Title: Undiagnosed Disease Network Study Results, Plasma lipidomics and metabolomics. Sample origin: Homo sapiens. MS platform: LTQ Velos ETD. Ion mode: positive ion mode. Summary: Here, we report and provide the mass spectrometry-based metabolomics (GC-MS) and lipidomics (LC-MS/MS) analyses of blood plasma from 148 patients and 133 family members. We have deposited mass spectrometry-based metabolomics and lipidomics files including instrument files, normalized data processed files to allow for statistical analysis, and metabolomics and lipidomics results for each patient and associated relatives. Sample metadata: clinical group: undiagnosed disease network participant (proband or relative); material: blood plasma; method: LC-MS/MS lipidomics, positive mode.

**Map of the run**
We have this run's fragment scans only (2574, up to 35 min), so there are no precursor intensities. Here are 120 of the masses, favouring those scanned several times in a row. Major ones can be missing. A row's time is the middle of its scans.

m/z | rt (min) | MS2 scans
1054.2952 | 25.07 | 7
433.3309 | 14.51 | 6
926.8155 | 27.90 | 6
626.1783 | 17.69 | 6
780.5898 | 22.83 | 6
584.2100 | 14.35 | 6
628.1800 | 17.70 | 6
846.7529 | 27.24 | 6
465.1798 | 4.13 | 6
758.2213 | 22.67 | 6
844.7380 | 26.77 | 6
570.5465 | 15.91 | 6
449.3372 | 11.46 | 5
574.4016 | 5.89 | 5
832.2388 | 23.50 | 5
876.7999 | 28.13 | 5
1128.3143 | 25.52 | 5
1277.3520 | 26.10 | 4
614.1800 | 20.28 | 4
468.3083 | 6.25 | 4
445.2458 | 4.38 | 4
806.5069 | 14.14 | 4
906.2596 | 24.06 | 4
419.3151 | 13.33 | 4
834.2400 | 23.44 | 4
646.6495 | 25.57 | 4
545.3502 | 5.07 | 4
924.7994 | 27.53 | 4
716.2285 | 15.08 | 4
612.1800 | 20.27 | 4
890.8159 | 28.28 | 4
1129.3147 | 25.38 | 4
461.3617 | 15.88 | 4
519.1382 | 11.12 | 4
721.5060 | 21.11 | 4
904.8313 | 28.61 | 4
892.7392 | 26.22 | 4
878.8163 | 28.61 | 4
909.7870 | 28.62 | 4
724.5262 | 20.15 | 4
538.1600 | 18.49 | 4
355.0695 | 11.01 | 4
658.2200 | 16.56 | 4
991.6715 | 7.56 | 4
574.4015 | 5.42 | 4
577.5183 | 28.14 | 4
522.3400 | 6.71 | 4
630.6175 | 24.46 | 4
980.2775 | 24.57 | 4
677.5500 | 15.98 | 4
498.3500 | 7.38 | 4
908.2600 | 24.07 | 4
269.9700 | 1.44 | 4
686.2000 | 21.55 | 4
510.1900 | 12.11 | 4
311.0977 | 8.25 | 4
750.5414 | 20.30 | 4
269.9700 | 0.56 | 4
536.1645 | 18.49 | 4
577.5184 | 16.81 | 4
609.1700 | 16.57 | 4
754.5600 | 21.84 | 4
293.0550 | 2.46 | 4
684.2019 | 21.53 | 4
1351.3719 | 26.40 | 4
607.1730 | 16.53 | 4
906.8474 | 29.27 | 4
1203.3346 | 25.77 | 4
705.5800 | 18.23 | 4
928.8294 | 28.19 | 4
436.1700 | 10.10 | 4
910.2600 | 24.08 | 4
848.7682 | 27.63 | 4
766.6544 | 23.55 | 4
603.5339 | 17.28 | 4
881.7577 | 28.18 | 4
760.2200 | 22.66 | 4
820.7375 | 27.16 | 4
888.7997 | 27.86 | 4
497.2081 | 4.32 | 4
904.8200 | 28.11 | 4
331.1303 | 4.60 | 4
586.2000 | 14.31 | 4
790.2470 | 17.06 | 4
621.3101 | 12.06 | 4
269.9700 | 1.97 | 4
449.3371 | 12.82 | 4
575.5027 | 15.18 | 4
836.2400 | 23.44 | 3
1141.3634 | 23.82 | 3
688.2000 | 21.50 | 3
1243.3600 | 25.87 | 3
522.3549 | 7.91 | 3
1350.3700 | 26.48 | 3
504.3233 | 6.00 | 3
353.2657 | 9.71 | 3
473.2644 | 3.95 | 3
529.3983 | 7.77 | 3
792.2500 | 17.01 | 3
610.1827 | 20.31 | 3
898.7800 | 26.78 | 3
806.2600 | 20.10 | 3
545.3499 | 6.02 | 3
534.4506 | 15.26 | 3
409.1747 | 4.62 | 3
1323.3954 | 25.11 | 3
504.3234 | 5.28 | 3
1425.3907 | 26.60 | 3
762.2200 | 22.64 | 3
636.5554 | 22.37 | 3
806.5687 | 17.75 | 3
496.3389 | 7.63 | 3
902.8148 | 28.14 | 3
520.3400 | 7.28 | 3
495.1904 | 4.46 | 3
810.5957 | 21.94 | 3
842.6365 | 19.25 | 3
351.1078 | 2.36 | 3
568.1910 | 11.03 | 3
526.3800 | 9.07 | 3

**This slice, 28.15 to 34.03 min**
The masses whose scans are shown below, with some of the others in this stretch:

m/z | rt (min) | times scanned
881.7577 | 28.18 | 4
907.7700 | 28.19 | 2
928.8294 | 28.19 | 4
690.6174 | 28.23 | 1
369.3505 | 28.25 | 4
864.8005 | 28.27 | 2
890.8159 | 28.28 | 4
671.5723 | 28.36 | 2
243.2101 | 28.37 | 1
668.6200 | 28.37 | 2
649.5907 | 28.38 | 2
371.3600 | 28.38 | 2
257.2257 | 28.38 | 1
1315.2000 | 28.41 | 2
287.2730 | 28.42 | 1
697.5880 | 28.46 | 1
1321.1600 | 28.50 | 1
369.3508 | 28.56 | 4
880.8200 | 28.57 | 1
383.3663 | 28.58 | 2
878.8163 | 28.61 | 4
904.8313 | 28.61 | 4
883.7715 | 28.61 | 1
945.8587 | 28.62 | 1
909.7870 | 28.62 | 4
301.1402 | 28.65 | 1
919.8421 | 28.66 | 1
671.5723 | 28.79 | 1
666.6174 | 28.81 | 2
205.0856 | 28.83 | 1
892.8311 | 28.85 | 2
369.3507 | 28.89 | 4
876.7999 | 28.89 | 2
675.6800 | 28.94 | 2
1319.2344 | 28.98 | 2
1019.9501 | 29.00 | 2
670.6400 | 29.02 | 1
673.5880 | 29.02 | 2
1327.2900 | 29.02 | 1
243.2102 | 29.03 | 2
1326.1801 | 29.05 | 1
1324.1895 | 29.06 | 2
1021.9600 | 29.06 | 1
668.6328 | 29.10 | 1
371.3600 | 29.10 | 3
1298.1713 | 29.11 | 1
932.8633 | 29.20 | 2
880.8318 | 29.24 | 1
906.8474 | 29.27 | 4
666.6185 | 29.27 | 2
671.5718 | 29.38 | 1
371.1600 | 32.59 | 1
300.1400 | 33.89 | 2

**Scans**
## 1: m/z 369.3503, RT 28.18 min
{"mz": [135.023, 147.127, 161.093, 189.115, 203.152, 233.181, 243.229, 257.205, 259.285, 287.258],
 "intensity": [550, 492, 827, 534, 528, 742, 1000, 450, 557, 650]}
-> The ion is C27H45+. This scan alone may not settle the call. Much of the strong signal is not assigned to this ion.

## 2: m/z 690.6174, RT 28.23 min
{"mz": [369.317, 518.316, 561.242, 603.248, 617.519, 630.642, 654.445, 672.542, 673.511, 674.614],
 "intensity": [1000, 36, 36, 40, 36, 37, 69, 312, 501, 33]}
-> Ion formula probably C47H80NO2+. This scan alone may not settle the call.

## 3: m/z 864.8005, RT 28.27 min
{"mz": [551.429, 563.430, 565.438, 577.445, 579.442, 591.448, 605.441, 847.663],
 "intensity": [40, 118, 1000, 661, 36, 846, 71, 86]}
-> Ion formula probably C54H106NO6+. This scan alone may not settle the call. Much of the strong signal is not assigned to this ion.

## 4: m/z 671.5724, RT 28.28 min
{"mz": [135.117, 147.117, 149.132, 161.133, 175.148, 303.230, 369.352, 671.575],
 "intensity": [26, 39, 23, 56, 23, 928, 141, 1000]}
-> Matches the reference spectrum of CE 18:2: C45H76O2, ion [M+Na]+. (cholesteryl ester).
Peaks: 161.133 C12H17+ | 303.230 C18H32NaO2+ | 369.352 C27H45+ | 671.575 C45H76NaO2+ precursor

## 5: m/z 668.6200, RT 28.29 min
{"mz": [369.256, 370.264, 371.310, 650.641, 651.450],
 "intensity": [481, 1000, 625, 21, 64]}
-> Ion formula probably C41H82NO5+. This scan alone may not settle the call. Much of the strong signal is not assigned to this ion.

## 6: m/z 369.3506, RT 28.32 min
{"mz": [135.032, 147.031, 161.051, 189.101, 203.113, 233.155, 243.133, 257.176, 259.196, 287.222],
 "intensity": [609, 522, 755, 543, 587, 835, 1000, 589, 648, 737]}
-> The ion is C27H45+. This scan alone may not settle the call. Much of the strong signal is not assigned to this ion.

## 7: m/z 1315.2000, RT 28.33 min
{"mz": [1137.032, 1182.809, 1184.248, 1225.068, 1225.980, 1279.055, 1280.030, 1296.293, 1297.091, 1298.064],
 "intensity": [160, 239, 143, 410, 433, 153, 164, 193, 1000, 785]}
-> Ion formula probably C90H156NO4+. Another ion of the same compound would help confirm this. Much of the strong signal is not assigned to this ion.

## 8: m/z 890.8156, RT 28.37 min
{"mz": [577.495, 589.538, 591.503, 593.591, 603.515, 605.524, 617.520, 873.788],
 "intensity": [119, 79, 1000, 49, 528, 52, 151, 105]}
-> Ion formula probably C56H108NO6+. This scan alone may not settle the call.

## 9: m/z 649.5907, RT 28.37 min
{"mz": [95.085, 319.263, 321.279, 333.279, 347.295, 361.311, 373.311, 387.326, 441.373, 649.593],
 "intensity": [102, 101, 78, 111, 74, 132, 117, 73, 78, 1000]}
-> Comes out with scan 4, and together they fit one molecule, C45H76O2, as [M+Na]+ there and [M+H]+ here. So this ion is probably C45H77O2+.
Peaks: 95.085 C7H11+ | 319.263 C21H35O2+ | 321.279 C21H37O2+ | 333.279 C22H37O2+ | 347.295 C23H39O2+ | 361.311 C24H41O2+ | 373.311 C25H41O2+ | 387.326 C26H43O2+ | 441.373 C30H49O2+ | 649.593 C45H77O2+ precursor

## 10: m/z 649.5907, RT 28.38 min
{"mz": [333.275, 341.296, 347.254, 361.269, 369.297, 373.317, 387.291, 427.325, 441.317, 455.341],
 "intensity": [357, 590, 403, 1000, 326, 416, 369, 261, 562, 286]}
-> Elutes with scan 4, and together they fit one molecule, C45H76O2, as [M+Na]+ there and [M+H]+ here. The ion is then C45H77O2+.

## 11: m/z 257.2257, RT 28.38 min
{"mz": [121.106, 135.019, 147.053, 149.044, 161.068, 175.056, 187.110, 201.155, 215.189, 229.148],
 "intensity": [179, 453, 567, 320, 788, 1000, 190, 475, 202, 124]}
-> The ion is C19H29+. This scan alone may not settle the call. Much of the strong signal is not assigned to this ion.

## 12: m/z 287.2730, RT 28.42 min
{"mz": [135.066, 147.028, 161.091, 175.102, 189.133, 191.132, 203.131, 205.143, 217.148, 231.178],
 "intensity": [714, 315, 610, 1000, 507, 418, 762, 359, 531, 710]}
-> The ion is C21H35+. This scan alone may not settle the call. Much of the strong signal is not assigned to this ion.

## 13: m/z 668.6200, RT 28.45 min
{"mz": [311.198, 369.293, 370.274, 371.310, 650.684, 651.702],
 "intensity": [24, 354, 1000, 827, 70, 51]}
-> Ion formula probably C41H82NO5+. This scan alone may not settle the call. Much of the strong signal is not assigned to this ion.

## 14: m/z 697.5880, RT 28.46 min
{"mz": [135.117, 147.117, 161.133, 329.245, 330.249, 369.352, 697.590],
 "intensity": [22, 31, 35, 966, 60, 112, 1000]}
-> C47H78NaO2+; most likely C47H78O2 as [M+Na]+. No structure assigned. Class: Steroids and steroid derivatives.
Peaks: 329.245 C20H34NaO2+ | 369.352 C27H45+ | 697.590 C47H78NaO2+ precursor

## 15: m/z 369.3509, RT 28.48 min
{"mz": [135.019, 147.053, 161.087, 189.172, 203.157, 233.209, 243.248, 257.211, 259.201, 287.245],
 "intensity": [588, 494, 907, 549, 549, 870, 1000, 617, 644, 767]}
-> The ion is C27H45+. This scan alone may not settle the call. Much of the strong signal is not assigned to this ion.

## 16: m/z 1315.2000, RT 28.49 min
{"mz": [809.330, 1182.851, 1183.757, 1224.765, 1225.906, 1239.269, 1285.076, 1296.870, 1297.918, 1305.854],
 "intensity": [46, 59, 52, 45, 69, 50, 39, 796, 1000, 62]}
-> Ion formula probably C90H156NO4+. Another ion of the same compound would help confirm this. Much of the strong signal is not assigned to this ion.

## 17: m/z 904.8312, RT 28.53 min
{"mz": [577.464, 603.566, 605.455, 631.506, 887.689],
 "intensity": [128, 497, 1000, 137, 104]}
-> Ion formula probably C57H110NO6+. Much of the strong signal is not assigned to this ion.

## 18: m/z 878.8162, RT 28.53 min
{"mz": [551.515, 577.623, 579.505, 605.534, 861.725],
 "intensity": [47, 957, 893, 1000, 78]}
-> Ion formula probably C55H108NO6+. This scan alone may not settle the call.

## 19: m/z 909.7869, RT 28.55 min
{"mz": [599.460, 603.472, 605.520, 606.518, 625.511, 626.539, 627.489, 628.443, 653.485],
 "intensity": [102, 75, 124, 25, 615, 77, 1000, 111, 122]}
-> The ion is C57H106NaO6+. This scan alone may not settle the call.

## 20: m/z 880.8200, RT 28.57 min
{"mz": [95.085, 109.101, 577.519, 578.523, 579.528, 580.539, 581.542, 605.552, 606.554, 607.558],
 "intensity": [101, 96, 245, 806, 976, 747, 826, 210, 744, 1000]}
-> Ion formula probably C55H108NO6+. What was isolated is the M+2 isotope of that ion.

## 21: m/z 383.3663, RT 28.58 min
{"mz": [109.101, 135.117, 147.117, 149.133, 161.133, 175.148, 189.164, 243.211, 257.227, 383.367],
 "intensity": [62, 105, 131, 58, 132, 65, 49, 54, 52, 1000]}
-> The ion is C28H47+. Class: Steroids and steroid derivatives.
Peaks: 109.101 C8H13+ | 135.117 C10H15+ | 147.117 C11H15+ | 149.133 C11H17+ | 161.133 C12H17+ | 175.148 C13H19+ | 189.164 C14H21+ | 243.211 C18H27+ | 257.227 C19H29+ | 383.367 C28H47+ precursor

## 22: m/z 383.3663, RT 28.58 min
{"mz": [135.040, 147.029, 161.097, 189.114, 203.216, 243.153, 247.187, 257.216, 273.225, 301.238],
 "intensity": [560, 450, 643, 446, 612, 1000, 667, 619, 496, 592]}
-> The ion is C28H47+. This scan alone may not settle the call. Much of the strong signal is not assigned to this ion.

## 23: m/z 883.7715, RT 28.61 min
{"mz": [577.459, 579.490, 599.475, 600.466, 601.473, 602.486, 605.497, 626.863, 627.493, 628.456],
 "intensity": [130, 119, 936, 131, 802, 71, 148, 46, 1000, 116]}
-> Ion formula probably C55H104NaO6+. This scan alone may not settle the call. Much of the strong signal is not assigned to this ion.

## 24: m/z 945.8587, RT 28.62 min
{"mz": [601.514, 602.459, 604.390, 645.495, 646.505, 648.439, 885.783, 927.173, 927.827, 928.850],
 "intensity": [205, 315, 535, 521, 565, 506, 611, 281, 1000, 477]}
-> Ion formula probably C59H113N2O6+. Another ion of the same compound would help confirm this.

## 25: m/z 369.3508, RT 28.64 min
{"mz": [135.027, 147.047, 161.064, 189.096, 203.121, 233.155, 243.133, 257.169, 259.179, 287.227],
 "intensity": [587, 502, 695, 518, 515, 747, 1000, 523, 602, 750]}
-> The ion is C27H45+. This scan alone may not settle the call. Much of the strong signal is not assigned to this ion.

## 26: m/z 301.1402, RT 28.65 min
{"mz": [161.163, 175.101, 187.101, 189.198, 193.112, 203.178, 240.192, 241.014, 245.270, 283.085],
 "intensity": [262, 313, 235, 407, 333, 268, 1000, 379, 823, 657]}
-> Ion formula probably C16H22NaO4+. This scan alone may not settle the call. Much of the strong signal is not assigned to this ion.

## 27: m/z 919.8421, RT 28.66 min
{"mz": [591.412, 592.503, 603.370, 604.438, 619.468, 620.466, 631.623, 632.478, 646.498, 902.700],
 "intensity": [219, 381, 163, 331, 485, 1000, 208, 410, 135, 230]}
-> Ion formula probably C57H111N2O6+. Another ion of the same compound would help confirm this. Much of the strong signal is not assigned to this ion.

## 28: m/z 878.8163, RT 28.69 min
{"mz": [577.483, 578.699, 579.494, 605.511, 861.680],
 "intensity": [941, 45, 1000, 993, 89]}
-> The ion is C55H108NO6+. This scan alone may not settle the call. Much of the strong signal is not assigned to this ion.

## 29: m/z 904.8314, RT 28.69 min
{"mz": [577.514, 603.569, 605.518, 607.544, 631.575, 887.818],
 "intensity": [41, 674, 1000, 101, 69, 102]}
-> Ion formula probably C57H110NO6+. This scan alone may not settle the call.

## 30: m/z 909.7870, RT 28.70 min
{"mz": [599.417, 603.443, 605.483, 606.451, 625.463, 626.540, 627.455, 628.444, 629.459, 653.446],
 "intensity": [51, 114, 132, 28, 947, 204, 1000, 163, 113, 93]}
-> The ion is C57H106NaO6+. This scan alone may not settle the call.

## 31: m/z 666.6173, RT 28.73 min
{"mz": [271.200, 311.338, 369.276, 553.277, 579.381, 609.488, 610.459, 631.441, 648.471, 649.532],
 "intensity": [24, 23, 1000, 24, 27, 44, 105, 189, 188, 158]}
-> The ion is C45H80NO2+. This scan alone may not settle the call.

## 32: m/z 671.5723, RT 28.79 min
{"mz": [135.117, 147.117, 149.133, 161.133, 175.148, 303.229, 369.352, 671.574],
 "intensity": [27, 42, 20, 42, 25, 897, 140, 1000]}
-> Tentatively the lipid CE 18:2 (C45H76O2, [M+Na]+).
Peaks: 147.117 C11H15+ | 161.133 C12H17+ | 303.229 C18H32NaO2+ | 369.352 C27H45+ | 671.574 C45H76NaO2+ precursor

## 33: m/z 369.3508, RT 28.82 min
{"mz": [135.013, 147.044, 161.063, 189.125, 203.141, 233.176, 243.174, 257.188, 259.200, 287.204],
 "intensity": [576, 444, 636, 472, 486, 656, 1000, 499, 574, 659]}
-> Ion formula probably C27H45+. This scan alone may not settle the call. Much of the strong signal is not assigned to this ion.

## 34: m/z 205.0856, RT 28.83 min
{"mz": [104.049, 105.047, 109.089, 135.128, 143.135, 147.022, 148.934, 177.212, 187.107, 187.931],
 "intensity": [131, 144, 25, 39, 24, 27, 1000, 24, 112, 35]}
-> The ion is C12H13O3+. This scan alone may not settle the call. Much of the strong signal is not assigned to this ion.

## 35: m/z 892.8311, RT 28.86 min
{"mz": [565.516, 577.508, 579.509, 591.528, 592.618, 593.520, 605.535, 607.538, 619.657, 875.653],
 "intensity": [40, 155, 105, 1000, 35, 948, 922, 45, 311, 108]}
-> The ion is C56H110NO6+. This scan alone may not settle the call.

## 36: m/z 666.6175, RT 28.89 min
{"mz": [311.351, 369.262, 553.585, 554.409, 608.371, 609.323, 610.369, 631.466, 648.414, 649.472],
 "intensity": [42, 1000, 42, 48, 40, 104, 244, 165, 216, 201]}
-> Elutes with scan 32, and the two masses fit one molecule, C45H76O2, as [M+Na]+ there and [M+NH4]+ here. The ion is then C45H80NO2+.

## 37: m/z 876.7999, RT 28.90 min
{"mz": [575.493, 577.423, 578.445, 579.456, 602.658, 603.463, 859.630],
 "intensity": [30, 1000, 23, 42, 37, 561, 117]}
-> The ion is C55H106NO6+. This scan alone may not settle the call. Much of the strong signal is not assigned to this ion.

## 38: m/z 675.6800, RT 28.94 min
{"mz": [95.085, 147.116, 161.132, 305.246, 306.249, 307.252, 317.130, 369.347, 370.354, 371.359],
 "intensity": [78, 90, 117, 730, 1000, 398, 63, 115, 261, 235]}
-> Small ions: 161.132 C12H17+, 147.116 C11H15+, 95.085 C7H11+. Formula: undetermined. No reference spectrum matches.

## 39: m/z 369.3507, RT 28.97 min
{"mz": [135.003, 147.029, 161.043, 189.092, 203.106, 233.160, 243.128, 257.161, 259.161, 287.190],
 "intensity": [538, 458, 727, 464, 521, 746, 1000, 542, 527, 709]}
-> The ion is C27H45+. This scan alone may not settle the call. Much of the strong signal is not assigned to this ion.

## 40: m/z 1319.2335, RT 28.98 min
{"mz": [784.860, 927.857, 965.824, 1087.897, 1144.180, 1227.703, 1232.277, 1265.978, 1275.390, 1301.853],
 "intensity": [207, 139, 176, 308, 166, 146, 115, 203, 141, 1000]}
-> The ion is C90H160NO4+. Another ion of the same compound would help confirm this. Much of the strong signal is not assigned to this ion.

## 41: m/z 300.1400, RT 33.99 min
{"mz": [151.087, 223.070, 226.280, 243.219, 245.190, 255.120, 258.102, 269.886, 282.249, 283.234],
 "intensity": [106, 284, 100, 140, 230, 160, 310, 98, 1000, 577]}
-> Neutral losses: CH3NO to 255.120. Formula: undetermined. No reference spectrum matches.

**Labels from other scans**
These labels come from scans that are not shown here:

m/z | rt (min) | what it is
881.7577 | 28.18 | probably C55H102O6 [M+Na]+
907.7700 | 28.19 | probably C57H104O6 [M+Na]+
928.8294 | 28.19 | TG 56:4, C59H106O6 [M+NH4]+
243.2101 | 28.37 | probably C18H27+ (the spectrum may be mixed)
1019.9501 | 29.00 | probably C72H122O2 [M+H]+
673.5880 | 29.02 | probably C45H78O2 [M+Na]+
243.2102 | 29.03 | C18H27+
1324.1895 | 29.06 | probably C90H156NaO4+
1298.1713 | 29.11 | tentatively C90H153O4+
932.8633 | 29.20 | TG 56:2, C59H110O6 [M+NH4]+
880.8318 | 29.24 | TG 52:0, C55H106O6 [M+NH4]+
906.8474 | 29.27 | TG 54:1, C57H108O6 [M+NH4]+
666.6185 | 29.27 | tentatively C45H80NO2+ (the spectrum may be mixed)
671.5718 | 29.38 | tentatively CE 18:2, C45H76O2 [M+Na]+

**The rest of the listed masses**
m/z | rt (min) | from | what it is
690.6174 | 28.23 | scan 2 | tentatively C47H80NO2+
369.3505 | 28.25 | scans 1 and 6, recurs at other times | probably C27H45+ (the spectrum may be mixed) (perhaps background, or a peak's tail)
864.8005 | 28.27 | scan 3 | tentatively C54H106NO6+ (the spectrum may be mixed)
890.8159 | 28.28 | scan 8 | tentatively C56H108NO6+
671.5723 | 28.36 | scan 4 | putatively CE 18:2, C45H76O2 [M+Na]+
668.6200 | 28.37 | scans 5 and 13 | tentatively C41H82NO5+ (the spectrum may be mixed)
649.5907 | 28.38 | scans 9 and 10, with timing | probably [M+H]+ of the molecule that gives 671.5723 (putatively CE 18:2)
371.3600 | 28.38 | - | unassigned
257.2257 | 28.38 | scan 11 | probably C19H29+ (the spectrum may be mixed)
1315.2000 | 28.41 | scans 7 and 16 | tentatively C90H156NO4+ (the spectrum may be mixed)
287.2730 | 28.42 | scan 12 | probably C21H35+ (the spectrum may be mixed)
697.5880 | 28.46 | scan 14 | probably C47H78O2 [M+Na]+
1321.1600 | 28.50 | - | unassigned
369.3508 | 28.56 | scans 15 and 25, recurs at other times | probably C27H45+ (the spectrum may be mixed) (perhaps background, or a peak's tail)
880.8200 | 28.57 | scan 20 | perhaps an isotope peak of C55H108NO6+
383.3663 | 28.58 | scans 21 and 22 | C28H47+
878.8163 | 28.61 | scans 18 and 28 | tentatively C55H108NO6+
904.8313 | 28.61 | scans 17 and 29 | tentatively C57H110NO6+ (the spectrum may be mixed)
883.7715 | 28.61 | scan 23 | tentatively C55H104NaO6+ (the spectrum may be mixed)
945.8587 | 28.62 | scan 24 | tentatively C59H113N2O6+
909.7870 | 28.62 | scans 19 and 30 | probably C57H106NaO6+
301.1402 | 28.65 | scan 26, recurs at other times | tentatively C16H22NaO4+ (the spectrum may be mixed) (perhaps background, or a peak's tail)
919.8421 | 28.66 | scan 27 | tentatively C57H111N2O6+ (the spectrum may be mixed)
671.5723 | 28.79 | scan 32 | tentatively CE 18:2, C45H76O2 [M+Na]+
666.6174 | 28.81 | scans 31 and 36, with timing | probably [M+NH4]+ of the molecule that gives 671.5723 (tentatively CE 18:2)
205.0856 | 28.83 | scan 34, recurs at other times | probably C12H13O3+ (the spectrum may be mixed) (perhaps background, or a peak's tail)
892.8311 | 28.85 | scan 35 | probably C56H110NO6+
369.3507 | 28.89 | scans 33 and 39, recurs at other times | tentatively C27H45+ (the spectrum may be mixed) (perhaps background, or a peak's tail)
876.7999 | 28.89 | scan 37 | probably C55H106NO6+ (the spectrum may be mixed)
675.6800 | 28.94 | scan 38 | unassigned
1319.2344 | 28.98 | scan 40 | probably C90H160NO4+ (the spectrum may be mixed)
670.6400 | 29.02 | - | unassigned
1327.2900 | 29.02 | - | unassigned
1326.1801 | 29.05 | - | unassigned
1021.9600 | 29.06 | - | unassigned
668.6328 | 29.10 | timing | probably [M+NH4]+ of the molecule that gives 673.5880 (C45H78O2)
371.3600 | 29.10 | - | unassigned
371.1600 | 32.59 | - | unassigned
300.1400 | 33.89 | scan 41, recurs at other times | unassigned (perhaps background, or a peak's tail)

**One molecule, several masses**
- At 28.36 min, 2 masses probably come from one molecule, putatively CE 18:2 (C45H76O2): 671.5723 [M+Na]+ and 649.5907 [M+H]+.
- At 28.79 min, 2 masses probably come from one molecule, tentatively CE 18:2 (C45H76O2): 671.5723 [M+Na]+ and 666.6174 [M+NH4]+.
- At 29.02 min, 2 masses probably come from one molecule, C45H78O2: 673.5880 [M+Na]+ and 668.6328 [M+NH4]+.